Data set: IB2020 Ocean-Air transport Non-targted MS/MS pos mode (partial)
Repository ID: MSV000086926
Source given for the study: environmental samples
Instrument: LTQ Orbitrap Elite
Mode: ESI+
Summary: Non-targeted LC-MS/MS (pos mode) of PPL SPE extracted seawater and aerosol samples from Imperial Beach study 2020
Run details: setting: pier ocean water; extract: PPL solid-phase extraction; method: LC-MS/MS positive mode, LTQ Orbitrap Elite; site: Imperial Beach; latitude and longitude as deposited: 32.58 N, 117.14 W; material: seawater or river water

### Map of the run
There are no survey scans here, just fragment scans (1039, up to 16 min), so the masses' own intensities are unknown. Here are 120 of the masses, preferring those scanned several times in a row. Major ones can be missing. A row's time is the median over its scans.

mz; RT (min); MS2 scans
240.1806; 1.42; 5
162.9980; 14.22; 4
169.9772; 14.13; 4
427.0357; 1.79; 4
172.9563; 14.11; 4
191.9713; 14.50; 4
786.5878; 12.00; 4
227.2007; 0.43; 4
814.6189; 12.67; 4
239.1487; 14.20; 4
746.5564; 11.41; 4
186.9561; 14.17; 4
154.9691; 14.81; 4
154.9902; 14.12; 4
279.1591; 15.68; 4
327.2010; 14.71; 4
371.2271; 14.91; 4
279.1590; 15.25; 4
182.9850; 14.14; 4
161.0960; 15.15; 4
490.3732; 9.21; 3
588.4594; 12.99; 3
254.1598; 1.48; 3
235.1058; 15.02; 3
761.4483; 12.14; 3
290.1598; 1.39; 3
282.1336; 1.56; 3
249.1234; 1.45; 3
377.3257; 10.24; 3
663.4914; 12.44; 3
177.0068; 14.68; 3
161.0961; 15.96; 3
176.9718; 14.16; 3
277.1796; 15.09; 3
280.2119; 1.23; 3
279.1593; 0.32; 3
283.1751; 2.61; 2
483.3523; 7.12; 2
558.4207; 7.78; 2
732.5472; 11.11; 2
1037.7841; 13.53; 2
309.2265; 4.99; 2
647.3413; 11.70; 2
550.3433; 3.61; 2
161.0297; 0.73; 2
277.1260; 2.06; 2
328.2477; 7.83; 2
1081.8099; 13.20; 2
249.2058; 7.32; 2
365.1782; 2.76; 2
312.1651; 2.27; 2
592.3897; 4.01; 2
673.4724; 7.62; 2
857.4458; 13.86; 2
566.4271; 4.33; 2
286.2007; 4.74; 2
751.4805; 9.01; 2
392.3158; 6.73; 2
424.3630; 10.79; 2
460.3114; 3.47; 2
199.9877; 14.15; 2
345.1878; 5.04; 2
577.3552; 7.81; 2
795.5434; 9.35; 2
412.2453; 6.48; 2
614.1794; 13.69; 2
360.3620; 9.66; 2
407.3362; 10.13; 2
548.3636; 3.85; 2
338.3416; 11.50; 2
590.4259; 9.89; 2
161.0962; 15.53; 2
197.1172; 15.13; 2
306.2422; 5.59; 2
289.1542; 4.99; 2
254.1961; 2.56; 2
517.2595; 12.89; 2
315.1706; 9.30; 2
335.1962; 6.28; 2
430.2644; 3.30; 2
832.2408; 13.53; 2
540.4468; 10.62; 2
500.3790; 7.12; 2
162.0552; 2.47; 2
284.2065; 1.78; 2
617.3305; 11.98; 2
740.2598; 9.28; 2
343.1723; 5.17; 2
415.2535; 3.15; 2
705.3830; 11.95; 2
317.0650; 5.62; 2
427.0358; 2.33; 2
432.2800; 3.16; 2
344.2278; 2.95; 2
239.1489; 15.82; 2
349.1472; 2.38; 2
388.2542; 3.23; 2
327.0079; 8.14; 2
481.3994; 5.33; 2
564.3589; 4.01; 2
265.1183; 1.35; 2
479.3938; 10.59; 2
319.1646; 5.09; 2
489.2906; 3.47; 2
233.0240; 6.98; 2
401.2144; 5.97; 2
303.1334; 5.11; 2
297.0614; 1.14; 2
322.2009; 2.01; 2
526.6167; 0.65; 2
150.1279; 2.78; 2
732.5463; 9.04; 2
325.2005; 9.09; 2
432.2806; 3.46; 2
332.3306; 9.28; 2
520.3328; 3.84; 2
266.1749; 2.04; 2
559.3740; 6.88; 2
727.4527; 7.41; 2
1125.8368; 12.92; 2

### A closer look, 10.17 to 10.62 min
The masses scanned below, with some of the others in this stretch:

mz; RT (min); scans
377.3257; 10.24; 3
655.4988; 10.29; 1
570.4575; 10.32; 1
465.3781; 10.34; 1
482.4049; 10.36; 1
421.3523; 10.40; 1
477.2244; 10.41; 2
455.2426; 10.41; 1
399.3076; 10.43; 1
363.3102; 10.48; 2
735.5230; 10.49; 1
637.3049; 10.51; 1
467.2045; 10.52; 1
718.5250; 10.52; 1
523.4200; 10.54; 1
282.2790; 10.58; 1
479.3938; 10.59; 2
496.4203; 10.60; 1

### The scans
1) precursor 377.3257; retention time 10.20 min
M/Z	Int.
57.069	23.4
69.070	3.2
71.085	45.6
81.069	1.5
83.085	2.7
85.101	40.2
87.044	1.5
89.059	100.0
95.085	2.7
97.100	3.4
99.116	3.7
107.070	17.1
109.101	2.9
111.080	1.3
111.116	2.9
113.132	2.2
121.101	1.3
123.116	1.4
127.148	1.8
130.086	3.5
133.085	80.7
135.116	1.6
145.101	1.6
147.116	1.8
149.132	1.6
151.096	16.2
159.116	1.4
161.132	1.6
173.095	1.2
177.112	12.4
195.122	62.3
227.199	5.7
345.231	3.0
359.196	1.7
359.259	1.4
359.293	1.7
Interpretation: Tentatively 2-[2-[2-(2-tridecoxyethoxy)ethoxy]ethoxy]ethanol, CCCCCCCCCCCCCOCCOCCOCCOCCO or a related isomer (C21H44O5, [M+H]+). Class: Organooxygen compounds.
Fragment ions: 195.122: C8H19O5+; 151.096: C6H15O4+; 107.070: C4H11O3+; 85.101: C6H13+; 71.085: C5H11+; 57.069: C4H9+

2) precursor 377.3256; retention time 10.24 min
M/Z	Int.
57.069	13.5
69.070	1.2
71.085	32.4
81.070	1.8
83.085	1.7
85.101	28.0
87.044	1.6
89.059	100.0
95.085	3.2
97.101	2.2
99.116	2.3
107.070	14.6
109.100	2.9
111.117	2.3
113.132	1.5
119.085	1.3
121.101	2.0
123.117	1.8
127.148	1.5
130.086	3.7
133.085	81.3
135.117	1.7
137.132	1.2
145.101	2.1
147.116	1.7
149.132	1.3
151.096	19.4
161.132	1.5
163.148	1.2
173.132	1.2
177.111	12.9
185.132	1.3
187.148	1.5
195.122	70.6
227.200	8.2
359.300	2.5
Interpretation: Tentatively 2-[2-[2-(2-tridecoxyethoxy)ethoxy]ethoxy]ethanol, CCCCCCCCCCCCCOCCOCCOCCOCCO or a related isomer (C21H44O5, [M+H]+). Class: Organooxygen compounds.
Fragment ions: 195.122: C8H19O5+; 151.096: C6H15O4+; 107.070: C4H11O3+; 85.101: C6H13+; 71.085: C5H11+; 57.069: C4H9+

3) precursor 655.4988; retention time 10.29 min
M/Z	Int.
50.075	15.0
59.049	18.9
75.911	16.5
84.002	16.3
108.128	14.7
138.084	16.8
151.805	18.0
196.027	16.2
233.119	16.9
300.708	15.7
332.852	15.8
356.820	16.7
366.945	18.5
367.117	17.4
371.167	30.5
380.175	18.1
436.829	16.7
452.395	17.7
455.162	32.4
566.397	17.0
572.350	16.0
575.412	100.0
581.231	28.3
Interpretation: Best ion formula, uncertain: C34H71O11+. This scan alone may not settle the call.

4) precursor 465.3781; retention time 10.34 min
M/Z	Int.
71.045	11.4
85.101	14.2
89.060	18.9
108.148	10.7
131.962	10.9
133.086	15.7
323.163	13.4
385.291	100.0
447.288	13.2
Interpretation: Best ion formula, uncertain: C25H53O7+. This scan alone may not settle the call.

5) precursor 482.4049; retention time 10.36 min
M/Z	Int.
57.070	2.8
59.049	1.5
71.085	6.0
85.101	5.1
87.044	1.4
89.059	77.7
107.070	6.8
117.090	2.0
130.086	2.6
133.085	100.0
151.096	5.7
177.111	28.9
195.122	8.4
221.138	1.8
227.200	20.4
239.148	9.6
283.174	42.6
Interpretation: Ion C25H56NO7+, likely [M+NH4]+ of C25H52O7; structure open. Class: Organooxygen compounds.
Ranked candidates for C25H52O7 [M+NH4]+: CCCCCCCCCCCCCOCCOCCOCCOCCOCCOCCO, p=0.27; CCCCCCCCCCCC(C)OCCOCCOCCOCCOCCOCCO (in silico), p=0.08; something else, p=0.65
Fragment ions: 283.174: C12H27O7+; 239.148: C10H23O6+; 227.200: C14H27O2+; 195.122: C8H19O5+; 151.096: C6H15O4+; 107.070: C4H11O3+; 85.101: C6H13+; 71.085: C5H11+

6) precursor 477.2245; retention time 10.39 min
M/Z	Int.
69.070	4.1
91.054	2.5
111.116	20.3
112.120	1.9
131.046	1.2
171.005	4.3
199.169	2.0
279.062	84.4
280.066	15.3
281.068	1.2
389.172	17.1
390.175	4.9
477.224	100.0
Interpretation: Tentatively CC(C)C(=O)OCC(C)(C)C(OC(=O)c1ccccc1C(=O)OCc1ccccc1)C(C)C or a related isomer (C27H34O6, [M+Na]+). Class: Benzene and substituted derivatives.
Fragment ions: 477.224: C27H34NaO6+ precursor; 279.062: C15H12NaO4+; 111.116: C8H15+; 69.070: C5H9+

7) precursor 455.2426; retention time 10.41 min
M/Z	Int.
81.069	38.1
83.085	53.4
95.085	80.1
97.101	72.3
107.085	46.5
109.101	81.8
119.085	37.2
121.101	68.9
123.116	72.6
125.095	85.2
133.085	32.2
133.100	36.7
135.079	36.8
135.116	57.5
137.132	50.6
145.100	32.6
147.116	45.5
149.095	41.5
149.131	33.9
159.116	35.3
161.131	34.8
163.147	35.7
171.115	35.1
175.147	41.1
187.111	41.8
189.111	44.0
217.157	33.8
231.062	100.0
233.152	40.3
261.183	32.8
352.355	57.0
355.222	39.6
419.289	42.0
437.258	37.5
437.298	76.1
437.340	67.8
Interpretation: Comes out with scan 6, and the two masses fit one molecule, C27H34O6, as [M+Na]+ there and [M+H]+ here. That would make the ion C27H35O6+.
Fragment ions: 261.183: C17H25O2+; 233.152: C15H21O2+; 217.157: C15H21O+; 189.111: C9H17O4+; 187.111: C13H15O+; 175.147: C13H19+; 171.115: C13H15+; 163.147: C12H19+; 161.131: C12H17+; 159.116: C12H15+; 149.131: C11H17+; 149.095: C10H13O+; 147.116: C11H15+; 145.100: C11H13+; 137.132: C10H17+; 135.116: C10H15+; 135.079: C9H11O+; 133.100: C10H13+; 125.095: C8H13O+; 123.116: C9H15+; 121.101: C9H13+; 119.085: C9H11+; 109.101: C8H13+; 107.085: C8H11+; 97.101: C7H13+; 95.085: C7H11+; 83.085: C6H11+; 81.069: C6H9+

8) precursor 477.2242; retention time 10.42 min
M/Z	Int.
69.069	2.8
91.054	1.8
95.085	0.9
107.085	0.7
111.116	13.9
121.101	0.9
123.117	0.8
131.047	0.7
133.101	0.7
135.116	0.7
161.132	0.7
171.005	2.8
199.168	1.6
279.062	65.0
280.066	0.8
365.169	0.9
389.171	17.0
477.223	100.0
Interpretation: Tentatively CC(C)C(=O)OCC(C)(C)C(OC(=O)c1ccccc1C(=O)OCc1ccccc1)C(C)C or a related isomer (C27H34O6, [M+Na]+).
Fragment ions: 477.223: C27H34NaO6+ precursor; 389.171: C23H26NaO4+; 279.062: C15H12NaO4+; 111.116: C8H15+; 69.069: C5H9+

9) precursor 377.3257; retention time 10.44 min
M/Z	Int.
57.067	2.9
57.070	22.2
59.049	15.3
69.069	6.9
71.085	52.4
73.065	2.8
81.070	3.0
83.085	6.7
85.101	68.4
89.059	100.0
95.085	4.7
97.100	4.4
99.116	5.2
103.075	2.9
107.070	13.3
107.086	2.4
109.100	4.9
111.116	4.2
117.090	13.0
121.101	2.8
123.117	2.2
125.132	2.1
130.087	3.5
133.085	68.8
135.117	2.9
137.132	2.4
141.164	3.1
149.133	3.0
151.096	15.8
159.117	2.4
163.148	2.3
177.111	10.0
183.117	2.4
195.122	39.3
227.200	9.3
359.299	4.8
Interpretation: Tentatively 2-[2-[2-(2-tridecoxyethoxy)ethoxy]ethoxy]ethanol, CCCCCCCCCCCCCOCCOCCOCCOCCO or a related isomer (C21H44O5, [M+H]+). Class: Organooxygen compounds.
Fragment ions: 195.122: C8H19O5+; 151.096: C6H15O4+; 117.090: C6H13O2+; 111.116: C8H15+; 109.100: C8H13+; 107.070: C4H11O3+; 99.116: C7H15+; 97.100: C7H13+; 95.085: C7H11+; 85.101: C6H13+; 83.085: C6H11+; 71.085: C5H11+; 69.069: C5H9+; 59.049: C3H7O+; 57.070: C4H9+

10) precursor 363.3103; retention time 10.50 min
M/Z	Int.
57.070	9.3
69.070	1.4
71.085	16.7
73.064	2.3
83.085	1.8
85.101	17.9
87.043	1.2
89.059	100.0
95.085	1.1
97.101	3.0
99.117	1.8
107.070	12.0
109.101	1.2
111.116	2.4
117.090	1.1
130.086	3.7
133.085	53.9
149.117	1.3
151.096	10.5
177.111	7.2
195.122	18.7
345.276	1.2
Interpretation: Tentatively 3,6,9,12-Tetraoxatetracosan-1-ol, CCCCCCCCCCCCOCCOCCOCCOCCO or a related isomer (C20H42O5, [M+H]+).
Fragment ions: 195.122: C8H19O5+; 151.096: C6H15O4+; 107.070: C4H11O3+; 85.101: C6H13+; 71.085: C5H11+; 57.070: C4H9+

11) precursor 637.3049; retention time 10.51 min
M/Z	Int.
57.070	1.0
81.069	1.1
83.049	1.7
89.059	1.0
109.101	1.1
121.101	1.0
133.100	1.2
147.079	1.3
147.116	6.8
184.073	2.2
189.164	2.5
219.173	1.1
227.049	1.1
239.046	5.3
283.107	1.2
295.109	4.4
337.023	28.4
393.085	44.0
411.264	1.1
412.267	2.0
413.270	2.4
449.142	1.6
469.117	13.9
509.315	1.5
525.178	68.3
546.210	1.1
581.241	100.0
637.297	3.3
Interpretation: Tentatively CC(C)(C)c1ccc(OP2(=O)OCC3(CO2)COP(=O)(Oc2ccc(C(C)(C)C)cc2C(C)(C)C)OC3)c(C(C)(C)C)c1 (C33H50O8P2, [M+H]+). This scan alone may not settle the call.
Ranked candidates for C33H50O8P2 [M+H]+: CC(C)(C)c1ccc(OP2(=O)OCC3(CO2)COP(=O)(Oc2ccc(C(C)(C)C)cc2C(C)(C)C)OC3)c(C(C)(C)C)c1, p=0.60; something else, p=0.40
Fragment ions: 637.297: C33H51O8P2+ precursor; 581.241: C29H43O8P2+; 525.178: C25H35O8P2+; 469.117: C21H27O8P2+; 393.085: C15H23O8P2+; 337.023: C11H15O8P2+; 295.109: C15H20O4P+; 239.046: C11H12O4P+; 147.116: C11H15+

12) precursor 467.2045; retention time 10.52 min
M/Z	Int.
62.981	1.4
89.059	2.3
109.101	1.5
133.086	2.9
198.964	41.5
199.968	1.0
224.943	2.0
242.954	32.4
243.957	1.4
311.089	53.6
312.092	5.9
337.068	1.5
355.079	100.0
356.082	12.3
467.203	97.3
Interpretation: Ranked ion formulas (unconfirmed): C19H35N2O9S+ 0.18.

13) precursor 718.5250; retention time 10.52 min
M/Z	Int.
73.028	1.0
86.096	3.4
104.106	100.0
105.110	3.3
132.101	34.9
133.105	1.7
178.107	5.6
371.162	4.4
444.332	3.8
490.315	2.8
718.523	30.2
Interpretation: Best ion formula, uncertain: C42H72NO8+.
Fragment ions: 718.523: C42H72NO8+ precursor; 371.162: C25H23O3+; 178.107: C7H16NO4+; 132.101: C6H14NO2+; 104.106: C5H14NO+

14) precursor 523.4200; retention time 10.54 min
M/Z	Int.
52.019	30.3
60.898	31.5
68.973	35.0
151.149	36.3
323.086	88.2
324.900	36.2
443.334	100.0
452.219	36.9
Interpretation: Best ion formula, uncertain: C28H59O8+. This scan alone may not settle the call.

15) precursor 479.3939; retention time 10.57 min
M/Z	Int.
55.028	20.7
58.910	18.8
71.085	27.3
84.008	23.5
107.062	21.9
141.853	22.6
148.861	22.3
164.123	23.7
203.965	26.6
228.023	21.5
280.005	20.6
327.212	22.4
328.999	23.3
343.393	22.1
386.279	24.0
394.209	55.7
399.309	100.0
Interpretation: Composition C26H55O7+; not identified further. This scan alone may not settle the call.

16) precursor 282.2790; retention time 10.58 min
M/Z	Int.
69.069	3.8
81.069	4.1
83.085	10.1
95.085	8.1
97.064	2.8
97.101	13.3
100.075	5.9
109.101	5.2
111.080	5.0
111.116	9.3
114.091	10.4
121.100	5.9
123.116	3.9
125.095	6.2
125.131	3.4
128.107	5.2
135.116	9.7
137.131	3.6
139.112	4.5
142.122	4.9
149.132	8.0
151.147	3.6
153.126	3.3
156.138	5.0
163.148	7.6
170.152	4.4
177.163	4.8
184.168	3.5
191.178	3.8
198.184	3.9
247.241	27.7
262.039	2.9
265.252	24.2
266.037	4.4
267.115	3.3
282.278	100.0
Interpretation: Tentatively the lipid FA 18:1 amide (C18H35NO, [M+H]+).
Fragment ions: 282.278: C18H36NO+ precursor; 265.252: C18H33O+; 247.241: C18H31+; 198.184: C12H24NO+; 184.168: C11H22NO+; 156.138: C9H18NO+; 153.126: C10H17O+; 151.147: C11H19+; 149.132: C11H17+; 142.122: C8H16NO+; 139.112: C9H15O+; 137.131: C10H17+; 135.116: C10H15+; 128.107: C7H14NO+; 125.131: C9H17+; 125.095: C8H13O+; 123.116: C9H15+; 121.100: C9H13+; 114.091: C6H12NO+; 111.116: C8H15+; 111.080: C7H11O+; 109.101: C8H13+; 100.075: C5H10NO+; 97.101: C7H13+; 97.064: C6H9O+; 95.085: C7H11+; 83.085: C6H11+; 81.069: C6H9+; 69.069: C5H9+

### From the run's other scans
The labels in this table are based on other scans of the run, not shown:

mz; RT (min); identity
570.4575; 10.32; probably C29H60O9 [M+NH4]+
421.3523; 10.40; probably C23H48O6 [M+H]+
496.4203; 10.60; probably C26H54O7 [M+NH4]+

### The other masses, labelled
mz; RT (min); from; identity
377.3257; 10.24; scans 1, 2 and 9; tentatively 2-[2-[2-(2-tridecoxyethoxy)ethoxy]ethoxy]ethanol or an isomer, C21H44O5 [M+H]+, usually a lab contaminant
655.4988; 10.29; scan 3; tentatively C34H71O11+
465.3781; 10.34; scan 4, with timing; probably [M+H]+ of the molecule that gives 482.4049 (C25H52O7)
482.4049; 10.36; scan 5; probably C25H52O7 [M+NH4]+
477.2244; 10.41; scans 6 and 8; tentatively CC(C)C(=O)OCC(C)(C)C(OC(=O)c1ccccc1C(=O)OCc1ccccc1)C(C)C or an isomer, C27H34O6 [M+Na]+, usually a lab contaminant
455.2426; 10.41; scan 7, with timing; probably [M+H]+ of the molecule that gives 477.2244 (C27H34O6), usually a lab contaminant
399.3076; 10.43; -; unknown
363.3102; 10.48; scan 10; tentatively 3,6,9,12-Tetraoxatetracosan-1-ol or an isomer, C20H42O5 [M+H]+, usually a lab contaminant
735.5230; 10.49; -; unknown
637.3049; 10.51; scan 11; tentatively CC(C)(C)c1ccc(OP2(=O)OCC3(CO2)COP(=O)(Oc2ccc(C(C)(C)C)cc2C(C)(C)C)OC3)c(C(C)(C)C)c1, C33H50O8P2 [M+H]+, usually a lab contaminant
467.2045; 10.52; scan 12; unknown
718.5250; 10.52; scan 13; tentatively C42H72NO8+
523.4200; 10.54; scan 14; tentatively C28H59O8+
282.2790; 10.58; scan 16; tentatively FA 18:1 amide, C18H35NO [M+H]+, usually a lab contaminant
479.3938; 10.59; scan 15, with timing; probably [M+H]+ of the molecule that gives 496.4203 (C26H54O7)

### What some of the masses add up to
- At 10.36 min, 2 masses probably come from one molecule, C25H52O7: 482.4049 [M+NH4]+ and 465.3781 [M+H]+.
- At 10.41 min, 2 masses probably come from one molecule, tentatively CC(C)C(=O)OCC(C)(C)C(OC(=O)c1ccccc1C(=O)OCc1ccccc1)C(C)C or an isomer (C27H34O6), usually a lab contaminant: 477.2244 [M+Na]+ and 455.2426 [M+H]+.
- At 10.60 min, 2 masses probably come from one molecule, C26H54O7: 496.4203 [M+NH4]+ and 479.3938 [M+H]+.